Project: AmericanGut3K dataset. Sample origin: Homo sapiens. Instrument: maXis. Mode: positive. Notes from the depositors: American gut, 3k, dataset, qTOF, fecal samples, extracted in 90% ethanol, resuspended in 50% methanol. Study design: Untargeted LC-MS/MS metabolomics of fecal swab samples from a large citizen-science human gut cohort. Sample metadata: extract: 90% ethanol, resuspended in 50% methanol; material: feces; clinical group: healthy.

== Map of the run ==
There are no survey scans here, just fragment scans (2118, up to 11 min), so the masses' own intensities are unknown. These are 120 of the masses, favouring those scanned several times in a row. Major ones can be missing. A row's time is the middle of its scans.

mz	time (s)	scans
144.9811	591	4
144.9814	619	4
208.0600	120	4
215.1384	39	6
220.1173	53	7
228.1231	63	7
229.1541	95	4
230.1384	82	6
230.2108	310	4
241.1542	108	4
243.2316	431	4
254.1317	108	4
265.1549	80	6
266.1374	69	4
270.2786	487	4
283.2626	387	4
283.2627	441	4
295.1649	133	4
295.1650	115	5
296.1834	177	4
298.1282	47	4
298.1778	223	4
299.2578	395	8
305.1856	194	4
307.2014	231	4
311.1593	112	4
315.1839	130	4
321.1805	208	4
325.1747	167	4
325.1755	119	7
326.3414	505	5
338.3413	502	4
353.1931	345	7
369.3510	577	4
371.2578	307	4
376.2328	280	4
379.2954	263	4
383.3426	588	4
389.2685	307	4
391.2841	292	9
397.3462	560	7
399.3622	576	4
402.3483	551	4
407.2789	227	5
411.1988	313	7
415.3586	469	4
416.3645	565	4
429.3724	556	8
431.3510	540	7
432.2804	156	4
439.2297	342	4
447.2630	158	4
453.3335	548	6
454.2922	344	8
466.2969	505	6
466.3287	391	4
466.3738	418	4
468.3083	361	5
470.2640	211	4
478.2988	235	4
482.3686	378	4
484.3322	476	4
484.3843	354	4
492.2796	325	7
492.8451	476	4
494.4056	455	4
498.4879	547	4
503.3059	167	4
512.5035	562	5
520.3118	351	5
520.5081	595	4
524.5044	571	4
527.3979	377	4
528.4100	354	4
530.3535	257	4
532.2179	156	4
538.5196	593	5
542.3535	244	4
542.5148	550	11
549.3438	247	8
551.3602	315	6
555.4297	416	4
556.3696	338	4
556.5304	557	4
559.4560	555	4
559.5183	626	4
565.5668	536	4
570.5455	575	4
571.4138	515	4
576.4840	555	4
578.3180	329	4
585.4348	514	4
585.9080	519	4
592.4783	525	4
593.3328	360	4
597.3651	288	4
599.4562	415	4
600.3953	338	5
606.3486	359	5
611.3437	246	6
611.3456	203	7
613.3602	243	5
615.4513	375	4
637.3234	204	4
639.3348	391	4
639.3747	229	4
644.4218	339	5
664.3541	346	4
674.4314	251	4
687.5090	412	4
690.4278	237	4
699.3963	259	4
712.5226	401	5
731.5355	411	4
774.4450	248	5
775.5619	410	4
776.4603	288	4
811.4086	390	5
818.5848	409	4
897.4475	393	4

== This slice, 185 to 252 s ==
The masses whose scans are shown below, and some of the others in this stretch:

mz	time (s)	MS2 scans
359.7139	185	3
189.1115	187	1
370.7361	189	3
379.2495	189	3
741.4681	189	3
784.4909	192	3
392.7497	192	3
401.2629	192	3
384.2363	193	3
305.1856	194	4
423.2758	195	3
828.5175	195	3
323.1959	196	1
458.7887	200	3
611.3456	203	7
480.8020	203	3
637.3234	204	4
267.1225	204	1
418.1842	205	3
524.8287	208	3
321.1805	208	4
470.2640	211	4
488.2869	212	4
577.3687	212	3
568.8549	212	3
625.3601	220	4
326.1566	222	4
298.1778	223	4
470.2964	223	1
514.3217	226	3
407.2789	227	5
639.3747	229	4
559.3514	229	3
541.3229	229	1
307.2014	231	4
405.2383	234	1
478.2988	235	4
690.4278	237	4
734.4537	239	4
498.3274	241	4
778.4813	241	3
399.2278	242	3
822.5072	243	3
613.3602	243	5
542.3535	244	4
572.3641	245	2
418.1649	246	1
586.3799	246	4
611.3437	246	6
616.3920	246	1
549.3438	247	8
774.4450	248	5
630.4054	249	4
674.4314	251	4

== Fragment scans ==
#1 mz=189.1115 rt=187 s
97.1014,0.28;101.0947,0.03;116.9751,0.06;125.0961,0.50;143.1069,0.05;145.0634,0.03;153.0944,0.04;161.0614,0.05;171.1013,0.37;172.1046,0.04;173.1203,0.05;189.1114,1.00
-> [M+H]+ of Azelaic acid (C9H16O4); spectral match. O=C(O)CCCCCCCC(=O)O.
Peak assignments:
97.1014 C7H13+ loss of C2H4O4
125.0961 C8H13O+ loss of CH2O2 + H2O
143.1069 C8H15O2+ loss of CH2O2
171.1013 C9H15O3+ loss of H2O
189.1114 C9H17O4+ (precursor)

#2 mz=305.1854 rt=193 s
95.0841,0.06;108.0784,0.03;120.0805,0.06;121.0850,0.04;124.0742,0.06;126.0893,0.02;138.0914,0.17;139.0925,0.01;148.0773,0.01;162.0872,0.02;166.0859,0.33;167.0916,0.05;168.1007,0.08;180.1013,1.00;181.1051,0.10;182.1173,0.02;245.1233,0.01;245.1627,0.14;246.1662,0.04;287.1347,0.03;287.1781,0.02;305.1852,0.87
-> The ion is C17H25N2O3+.
Peak assignments:
95.0841 C7H11+
120.0805 C8H10N+
124.0742 C7H10NO+
138.0914 C8H12NO+
166.0859 C9H12NO2+
168.1007 C9H14NO2+
180.1013 C10H14NO2+
245.1627 C15H21N2O+ loss of C2H4O2
305.1852 C17H25N2O3+ (precursor)

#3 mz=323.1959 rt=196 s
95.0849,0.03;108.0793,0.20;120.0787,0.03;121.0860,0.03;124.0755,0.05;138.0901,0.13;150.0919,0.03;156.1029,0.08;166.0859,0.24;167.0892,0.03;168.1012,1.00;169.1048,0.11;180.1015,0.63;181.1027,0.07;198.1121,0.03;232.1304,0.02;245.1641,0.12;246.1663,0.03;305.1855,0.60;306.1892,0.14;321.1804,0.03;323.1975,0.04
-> Tentative composition C17H27N2O4+.
Peak assignments:
108.0793 C7H10N+
124.0755 C7H10NO+
138.0901 C8H12NO+
166.0859 C9H12NO2+
168.1012 C9H14NO2+
180.1015 C10H14NO2+
245.1641 C15H21N2O+ loss of C2H6O3
305.1855 C17H25N2O3+ loss of H2O
323.1975 C17H27N2O4+ (precursor)

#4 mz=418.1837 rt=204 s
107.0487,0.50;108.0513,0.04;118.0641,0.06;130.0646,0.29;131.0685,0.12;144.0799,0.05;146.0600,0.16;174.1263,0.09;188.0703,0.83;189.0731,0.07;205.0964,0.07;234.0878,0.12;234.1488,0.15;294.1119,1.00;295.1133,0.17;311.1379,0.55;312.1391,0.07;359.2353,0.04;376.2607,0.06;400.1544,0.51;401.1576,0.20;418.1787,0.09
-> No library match. No confident formula. Low-mass fragments fit 174.1263 C12H16N+, 144.0799 C10H10N+, 130.0646 C9H8N+, 118.0641 C8H8N+.

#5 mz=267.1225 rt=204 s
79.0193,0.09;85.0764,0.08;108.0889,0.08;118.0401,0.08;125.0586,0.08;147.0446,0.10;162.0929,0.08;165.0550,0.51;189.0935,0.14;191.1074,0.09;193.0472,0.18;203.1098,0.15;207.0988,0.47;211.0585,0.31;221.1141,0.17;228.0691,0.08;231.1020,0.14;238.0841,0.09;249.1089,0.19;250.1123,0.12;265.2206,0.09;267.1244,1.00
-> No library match. No confident formula. Neutral losses: C4H8 to 211.0585. Low-mass fragments fit 85.0764 C4H9N2+.

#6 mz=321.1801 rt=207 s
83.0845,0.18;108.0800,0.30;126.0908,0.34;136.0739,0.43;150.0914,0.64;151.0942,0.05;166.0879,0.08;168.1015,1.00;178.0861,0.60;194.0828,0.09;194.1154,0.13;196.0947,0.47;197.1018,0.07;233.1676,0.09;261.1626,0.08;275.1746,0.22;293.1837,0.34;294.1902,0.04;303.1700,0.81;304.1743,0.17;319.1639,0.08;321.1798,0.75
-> The ion is C17H25N2O4+.
Peak assignments:
83.0845 C6H11+
108.0800 C7H10N+
126.0908 C7H12NO+
150.0914 C9H12NO+
168.1015 C9H14NO2+
178.0861 C10H12NO2+
194.1154 C11H16NO2+
196.0947 C10H14NO3+
275.1746 C16H23N2O2+ loss of CH2O2
293.1837 C16H25N2O3+ loss of CO
303.1700 C17H23N2O3+ loss of H2O
321.1798 C17H25N2O4+ (precursor)

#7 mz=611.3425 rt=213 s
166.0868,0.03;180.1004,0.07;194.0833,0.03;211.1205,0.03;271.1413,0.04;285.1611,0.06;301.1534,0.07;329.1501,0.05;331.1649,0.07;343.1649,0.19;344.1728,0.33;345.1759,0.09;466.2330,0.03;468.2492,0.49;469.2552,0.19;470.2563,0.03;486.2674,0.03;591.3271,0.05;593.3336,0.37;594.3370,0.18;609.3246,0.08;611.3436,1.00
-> Likely formula C33H46N4O7 ([M+H]+, ion C33H47N4O7+). Likely class: Tetrapyrroles and derivatives.
Peak assignments:
180.1004 C10H14NO2+
271.1413 C16H19N2O2+
285.1611 C22H21+
301.1534 C17H21N2O3+
331.1649 C18H23N2O4+
343.1649 C19H23N2O4+
344.1728 C22H22N3O+
593.3336 C33H45N4O6+ loss of H2O
594.3370 C33H46N4O6+•
611.3436 C33H47N4O7+ (precursor)
Structure candidates for C33H46N4O7 [M+H]+, most likely first:
6% CCC1C(C=C2NC(Cc3[nH]c(CC4NC(=O)C(C(C)O)=C4C)c(C)c3CCC(=O)O)=C(CCC(=O)O)C2C)NC(=O)C1C
6% CC=C1C(O)NC(Cc2[nH]c(C=c3[nH]c(=C(O)C4NC(=O)C(C)C4CC)c(C)c3CCC(=O)O)c(CCC(=O)O)c2C)C1C
88% other

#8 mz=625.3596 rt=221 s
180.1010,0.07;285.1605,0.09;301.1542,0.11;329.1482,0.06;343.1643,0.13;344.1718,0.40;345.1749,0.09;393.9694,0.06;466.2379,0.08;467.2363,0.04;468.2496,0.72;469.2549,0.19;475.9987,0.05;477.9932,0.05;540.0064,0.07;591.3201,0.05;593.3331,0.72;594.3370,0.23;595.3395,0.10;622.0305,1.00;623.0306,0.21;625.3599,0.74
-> Likely formula C34H48N4O7 ([M+H]+, ion C34H49N4O7+). Likely class: Tetrapyrroles and derivatives.
Peak assignments:
180.1010 C10H14NO2+
301.1542 C17H21N2O3+
329.1482 C18H21N2O4+
343.1643 C19H23N2O4+
344.1718 C19H24N2O4+•
466.2379 C31H32NO3+
593.3331 C33H45N4O6+ loss of CH4O
625.3599 C34H49N4O7+ (precursor)

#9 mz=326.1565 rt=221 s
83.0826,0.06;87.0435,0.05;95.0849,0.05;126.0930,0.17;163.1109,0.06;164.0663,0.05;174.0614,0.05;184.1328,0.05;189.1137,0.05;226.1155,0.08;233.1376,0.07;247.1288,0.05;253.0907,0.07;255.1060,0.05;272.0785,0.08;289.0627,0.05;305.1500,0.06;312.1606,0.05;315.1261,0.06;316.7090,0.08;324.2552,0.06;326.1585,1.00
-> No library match. No confident formula. Low-mass fragments fit 95.0849 C7H11+, 87.0435 C4H7O2+.

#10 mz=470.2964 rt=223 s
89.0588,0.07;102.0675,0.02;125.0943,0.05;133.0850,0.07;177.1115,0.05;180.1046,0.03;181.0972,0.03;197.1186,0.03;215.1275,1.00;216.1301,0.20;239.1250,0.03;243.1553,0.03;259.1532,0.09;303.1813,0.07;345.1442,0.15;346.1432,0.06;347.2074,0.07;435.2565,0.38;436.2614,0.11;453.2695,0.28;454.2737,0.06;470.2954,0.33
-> Likely formula C21H40O10 ([M+NH4]+, ion C21H44NO10+).
Peak assignments:
89.0588 C4H9O2+
133.0850 C6H13O3+
177.1115 C8H17O4+
215.1275 C11H19O4+
435.2565 C21H39O9+ loss of H2O + NH3
453.2695 C21H41O10+ loss of NH3
470.2954 C21H44NO10+ (precursor)
Structure candidates for C21H40O10 [M+NH4]+, most likely first:
17% O=C(O)CCCCCCCC(=O)OCCOCCOCCOCCOCCOCCO (in silico)
83% other

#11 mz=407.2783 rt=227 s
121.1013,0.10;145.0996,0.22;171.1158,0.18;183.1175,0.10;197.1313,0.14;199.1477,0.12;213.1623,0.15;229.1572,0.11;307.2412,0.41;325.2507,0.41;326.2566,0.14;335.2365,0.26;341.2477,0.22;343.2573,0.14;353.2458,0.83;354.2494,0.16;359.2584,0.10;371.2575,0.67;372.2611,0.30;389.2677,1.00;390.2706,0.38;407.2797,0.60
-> Tentative: 3-alpha-7-beta-12-keto (C24H38O5, [M+H]+), CC(CCC(=O)O)C1CCC2C3C(O)CC4CC(O)CCC4(C)C3CC(=O)C12C, or a close isomer.
Peak assignments:
121.1013 C9H13+
145.0996 C11H13+
171.1158 C13H15+
197.1313 C15H17+
199.1477 C15H19+
213.1623 C16H21+
229.1572 C16H21O+
307.2412 C23H31+
325.2507 C23H33O+
335.2365 C24H31O+
353.2458 C24H33O2+ loss of 3 H2O
371.2575 C24H35O3+ loss of 2 H2O
389.2677 C24H37O4+ loss of H2O
407.2797 C24H39O5+ (precursor)

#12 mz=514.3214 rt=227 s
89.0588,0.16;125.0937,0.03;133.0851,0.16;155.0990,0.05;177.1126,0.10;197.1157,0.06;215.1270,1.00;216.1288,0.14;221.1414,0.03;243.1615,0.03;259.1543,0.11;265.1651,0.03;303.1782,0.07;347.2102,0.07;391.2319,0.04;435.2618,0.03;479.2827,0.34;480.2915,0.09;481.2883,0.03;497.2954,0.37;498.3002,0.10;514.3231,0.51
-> Likely formula C23H44O11 ([M+NH4]+, ion C23H48NO11+).
Peak assignments:
89.0588 C4H9O2+
133.0851 C6H13O3+
197.1157 C11H17O3+
215.1270 C11H19O4+
259.1543 C13H23O5+
479.2827 C23H43O10+ loss of H2O + NH3
497.2954 C23H45O11+ loss of NH3
514.3231 C23H48NO11+ (precursor)
Structure candidates for C23H44O11 [M+NH4]+, most likely first:
20% O=C(O)CCCCCCCC(=O)OCCOCCOCCOCCOCCOCCOCCO (in silico)
80% other

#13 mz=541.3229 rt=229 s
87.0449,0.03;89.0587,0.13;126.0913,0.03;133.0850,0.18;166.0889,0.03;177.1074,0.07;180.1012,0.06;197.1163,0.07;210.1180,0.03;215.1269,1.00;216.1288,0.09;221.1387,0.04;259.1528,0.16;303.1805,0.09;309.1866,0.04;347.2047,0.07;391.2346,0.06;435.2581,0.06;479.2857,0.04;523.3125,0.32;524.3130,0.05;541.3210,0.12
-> Likely formula C25H48O12 ([M+H]+, ion C25H49O12+).
Peak assignments:
89.0587 C4H9O2+
133.0850 C6H13O3+
197.1163 C11H17O3+
215.1269 C11H19O4+
259.1528 C13H23O5+
303.1805 C15H27O6+
347.2047 C17H31O7+
435.2581 C21H39O9+
541.3210 C25H49O12+ (precursor)
Structure candidates for C25H48O12 [M+H]+, most likely first:
19% O=C(O)CCCCCCCC(=O)OCCOCCOCCOCCOCCOCCOCCOCCO (in silico)
81% other

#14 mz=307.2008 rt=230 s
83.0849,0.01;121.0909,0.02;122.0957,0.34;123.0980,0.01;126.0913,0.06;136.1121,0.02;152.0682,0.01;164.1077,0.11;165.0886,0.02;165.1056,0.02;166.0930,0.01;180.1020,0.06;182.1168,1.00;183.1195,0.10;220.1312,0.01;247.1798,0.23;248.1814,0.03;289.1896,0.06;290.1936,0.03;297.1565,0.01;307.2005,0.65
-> Tentative composition C17H27N2O3+.
Peak assignments:
122.0957 C8H12N+
126.0913 C7H12NO+
180.1020 C10H14NO2+
182.1168 C10H16NO2+
247.1798 C15H23N2O+ loss of C2H4O2
289.1896 C17H25N2O2+ loss of H2O
307.2005 C17H27N2O3+ (precursor)

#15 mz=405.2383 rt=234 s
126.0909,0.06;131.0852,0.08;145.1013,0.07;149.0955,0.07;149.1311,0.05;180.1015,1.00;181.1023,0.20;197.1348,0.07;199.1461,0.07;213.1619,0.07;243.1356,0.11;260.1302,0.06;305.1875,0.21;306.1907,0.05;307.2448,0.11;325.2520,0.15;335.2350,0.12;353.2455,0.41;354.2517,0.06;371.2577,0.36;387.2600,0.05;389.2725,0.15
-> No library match. No confident formula. Low-mass fragments fit 149.1311 C11H17+, 145.1013 C11H13+, 131.0852 C10H11+.

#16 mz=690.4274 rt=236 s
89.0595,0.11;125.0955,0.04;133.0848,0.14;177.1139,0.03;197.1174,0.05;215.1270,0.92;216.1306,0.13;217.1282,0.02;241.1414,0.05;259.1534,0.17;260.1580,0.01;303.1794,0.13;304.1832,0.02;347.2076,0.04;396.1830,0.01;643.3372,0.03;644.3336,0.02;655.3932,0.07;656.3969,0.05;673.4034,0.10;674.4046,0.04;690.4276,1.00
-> Likely formula C31H60O15 ([M+NH4]+, ion C31H64NO15+).
Peak assignments:
89.0595 C4H9O2+
125.0955 C8H13O+
133.0848 C6H13O3+
197.1174 C11H17O3+
215.1270 C11H19O4+
241.1414 C13H21O4+
259.1534 C13H23O5+
303.1794 C15H27O6+
690.4276 C31H64NO15+ (precursor)
Structure candidates for C31H60O15 [M+NH4]+, most likely first:
19% O=C(O)CCCCCCCC(=O)OCCOCCOCCOCCOCCOCCOCCOCCOCCOCCOCCO (in silico)
81% other

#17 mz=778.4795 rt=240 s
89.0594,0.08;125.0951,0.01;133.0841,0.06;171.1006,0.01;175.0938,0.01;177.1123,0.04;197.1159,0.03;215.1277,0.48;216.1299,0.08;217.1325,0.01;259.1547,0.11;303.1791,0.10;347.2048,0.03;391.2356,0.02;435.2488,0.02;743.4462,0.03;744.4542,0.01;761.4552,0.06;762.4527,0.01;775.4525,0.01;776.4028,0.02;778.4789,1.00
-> The ion is C35H72NO17+.
Peak assignments:
89.0594 C4H9O2+
177.1123 C8H17O4+
197.1159 C11H17O3+
215.1277 C11H19O4+
259.1547 C16H21NO2+•
303.1791 C15H27O6+
347.2048 C17H31O7+
778.4789 C35H72NO17+ (precursor)

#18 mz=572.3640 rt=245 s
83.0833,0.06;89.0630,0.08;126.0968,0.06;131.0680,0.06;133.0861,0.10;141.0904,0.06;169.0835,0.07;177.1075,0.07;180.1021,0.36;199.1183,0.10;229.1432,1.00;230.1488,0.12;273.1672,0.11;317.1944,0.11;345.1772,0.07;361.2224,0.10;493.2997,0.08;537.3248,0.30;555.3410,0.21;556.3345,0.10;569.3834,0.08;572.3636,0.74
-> Tentative composition C26H54NO12+. This scan alone may not settle the call.
Peak assignments:
133.0861 C6H13O3+
141.0904 C8H13O2+
180.1021 C10H14NO2+
229.1432 C12H21O4+
273.1672 C14H25O5+
493.2997 C24H45O10+
537.3248 C26H49O11+ loss of H2O + NH3
572.3636 C26H54NO12+ (precursor)

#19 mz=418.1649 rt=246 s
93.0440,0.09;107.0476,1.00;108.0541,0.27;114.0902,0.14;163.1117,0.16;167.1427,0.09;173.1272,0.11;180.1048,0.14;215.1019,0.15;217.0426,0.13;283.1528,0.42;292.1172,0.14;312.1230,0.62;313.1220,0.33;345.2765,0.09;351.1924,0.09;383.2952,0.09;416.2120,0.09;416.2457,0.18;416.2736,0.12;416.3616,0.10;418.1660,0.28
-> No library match. No confident formula. Low-mass fragments fit 167.1427 C11H19O+, 163.1117 C11H15O+, 93.0440 C5H5N2+.

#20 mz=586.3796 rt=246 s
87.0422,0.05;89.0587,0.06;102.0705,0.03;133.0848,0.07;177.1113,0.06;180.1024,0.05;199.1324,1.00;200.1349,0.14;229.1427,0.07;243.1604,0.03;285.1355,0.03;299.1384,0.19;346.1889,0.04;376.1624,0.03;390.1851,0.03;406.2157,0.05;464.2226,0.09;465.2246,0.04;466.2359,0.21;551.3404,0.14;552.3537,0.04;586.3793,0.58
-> Likely formula C27H52O12 ([M+NH4]+, ion C27H56NO12+). This scan alone may not settle the call.
Peak assignments:
89.0587 C4H9O2+
133.0848 C6H13O3+
177.1113 C8H17O4+
199.1324 C11H19O3+
229.1427 C12H21O4+
551.3404 C27H51O11+ loss of H2O + NH3
586.3793 C27H56NO12+ (precursor)

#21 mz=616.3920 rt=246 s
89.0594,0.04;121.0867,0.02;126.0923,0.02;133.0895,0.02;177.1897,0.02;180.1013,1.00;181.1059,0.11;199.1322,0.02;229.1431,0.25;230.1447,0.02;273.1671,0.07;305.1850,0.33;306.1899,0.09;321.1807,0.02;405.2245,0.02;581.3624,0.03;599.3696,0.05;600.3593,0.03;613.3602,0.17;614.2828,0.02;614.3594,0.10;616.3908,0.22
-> Tentative composition C28H58NO13+. This scan alone may not settle the call.
Peak assignments:
180.1013 C10H14NO2+
229.1431 C12H21O4+
273.1671 C14H25O5+
616.3908 C28H58NO13+ (precursor)

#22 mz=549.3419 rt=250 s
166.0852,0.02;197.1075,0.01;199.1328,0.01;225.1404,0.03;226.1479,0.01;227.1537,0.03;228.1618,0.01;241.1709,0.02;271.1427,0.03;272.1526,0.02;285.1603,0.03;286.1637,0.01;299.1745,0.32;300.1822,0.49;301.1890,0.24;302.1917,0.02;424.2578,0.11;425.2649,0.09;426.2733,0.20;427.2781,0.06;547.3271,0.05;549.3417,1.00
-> Likely formula C32H44N4O4 ([M+H]+, ion C32H45N4O4+).
Peak assignments:
227.1537 C15H19N2+
271.1427 C16H19N2O2+
285.1603 C17H21N2O2+
299.1745 C18H23N2O2+
300.1822 C18H24N2O2+•
301.1890 C18H25N2O2+
424.2578 C25H34N3O3+
425.2649 C27H37O4+
426.2733 C25H36N3O3+
549.3417 C32H45N4O4+ (precursor)

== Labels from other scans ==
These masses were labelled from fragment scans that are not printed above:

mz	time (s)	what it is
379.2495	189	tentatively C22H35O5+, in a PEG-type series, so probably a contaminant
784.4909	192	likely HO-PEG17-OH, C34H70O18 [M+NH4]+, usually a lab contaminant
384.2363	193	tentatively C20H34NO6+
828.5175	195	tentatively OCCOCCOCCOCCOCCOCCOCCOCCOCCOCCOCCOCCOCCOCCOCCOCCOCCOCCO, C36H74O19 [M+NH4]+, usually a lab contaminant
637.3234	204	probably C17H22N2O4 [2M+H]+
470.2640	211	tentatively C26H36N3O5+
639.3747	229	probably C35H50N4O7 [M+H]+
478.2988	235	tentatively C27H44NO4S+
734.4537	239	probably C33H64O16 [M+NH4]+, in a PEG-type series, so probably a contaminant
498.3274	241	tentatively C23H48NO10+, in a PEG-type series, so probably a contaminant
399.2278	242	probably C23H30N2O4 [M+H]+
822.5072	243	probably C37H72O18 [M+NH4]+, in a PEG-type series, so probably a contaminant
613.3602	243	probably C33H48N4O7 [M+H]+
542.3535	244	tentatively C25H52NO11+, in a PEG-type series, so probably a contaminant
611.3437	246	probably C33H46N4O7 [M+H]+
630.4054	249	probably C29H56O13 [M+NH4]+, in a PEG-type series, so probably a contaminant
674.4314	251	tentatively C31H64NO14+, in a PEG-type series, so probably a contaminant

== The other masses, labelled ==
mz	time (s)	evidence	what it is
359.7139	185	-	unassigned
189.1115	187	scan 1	putatively Azelaic acid, C9H16O4 [M+H]+
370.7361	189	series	probably a PEG-type polymer or detergent, in a series with steps of C2H4O
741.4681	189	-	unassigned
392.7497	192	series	probably a PEG-type polymer or detergent, in a series with steps of C2H4O
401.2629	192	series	probably a PEG-type polymer or detergent, in a series with steps of C2H4O
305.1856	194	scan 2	C17H25N2O3+
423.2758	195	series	probably a PEG-type polymer or detergent, in a series with steps of C2H4O
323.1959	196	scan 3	tentatively C17H27N2O4+
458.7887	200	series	probably a PEG-type polymer or detergent, in a series with steps of C2H4O
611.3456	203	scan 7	probably C33H46N4O7 [M+H]+
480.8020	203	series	probably a PEG-type polymer or detergent, in a series with steps of C2H4O
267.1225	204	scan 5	unassigned
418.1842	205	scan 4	unassigned
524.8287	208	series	probably a PEG-type polymer or detergent, in a series with steps of C2H4O
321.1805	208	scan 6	C17H25N2O4+
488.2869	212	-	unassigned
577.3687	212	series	probably a PEG-type polymer or detergent, in a series with steps of C2H4O
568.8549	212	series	probably a PEG-type polymer or detergent, in a series with steps of C2H4O
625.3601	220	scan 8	probably C34H48N4O7 [M+H]+
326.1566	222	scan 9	unassigned
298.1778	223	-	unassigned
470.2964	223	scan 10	probably C21H40O10 [M+NH4]+
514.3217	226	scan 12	probably C23H44O11 [M+NH4]+
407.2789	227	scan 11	tentatively 3-alpha-7-beta-12-keto or an isomer, C24H38O5 [M+H]+
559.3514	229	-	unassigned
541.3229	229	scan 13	probably C25H48O12 [M+H]+
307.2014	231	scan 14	tentatively C17H27N2O3+
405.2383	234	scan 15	unassigned
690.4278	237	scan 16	probably C31H60O15 [M+NH4]+, in a PEG-type series, so probably a contaminant
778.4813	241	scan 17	C35H72NO17+, in a PEG-type series, so probably a contaminant
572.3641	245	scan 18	tentatively C26H54NO12+, in a PEG-type series, so probably a contaminant
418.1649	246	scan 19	unassigned
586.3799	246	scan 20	probably C27H52O12 [M+NH4]+, in a PEG-type series, so probably a contaminant
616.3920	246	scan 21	tentatively C28H58NO13+, in a PEG-type series, so probably a contaminant
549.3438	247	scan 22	probably C32H44N4O4 [M+H]+
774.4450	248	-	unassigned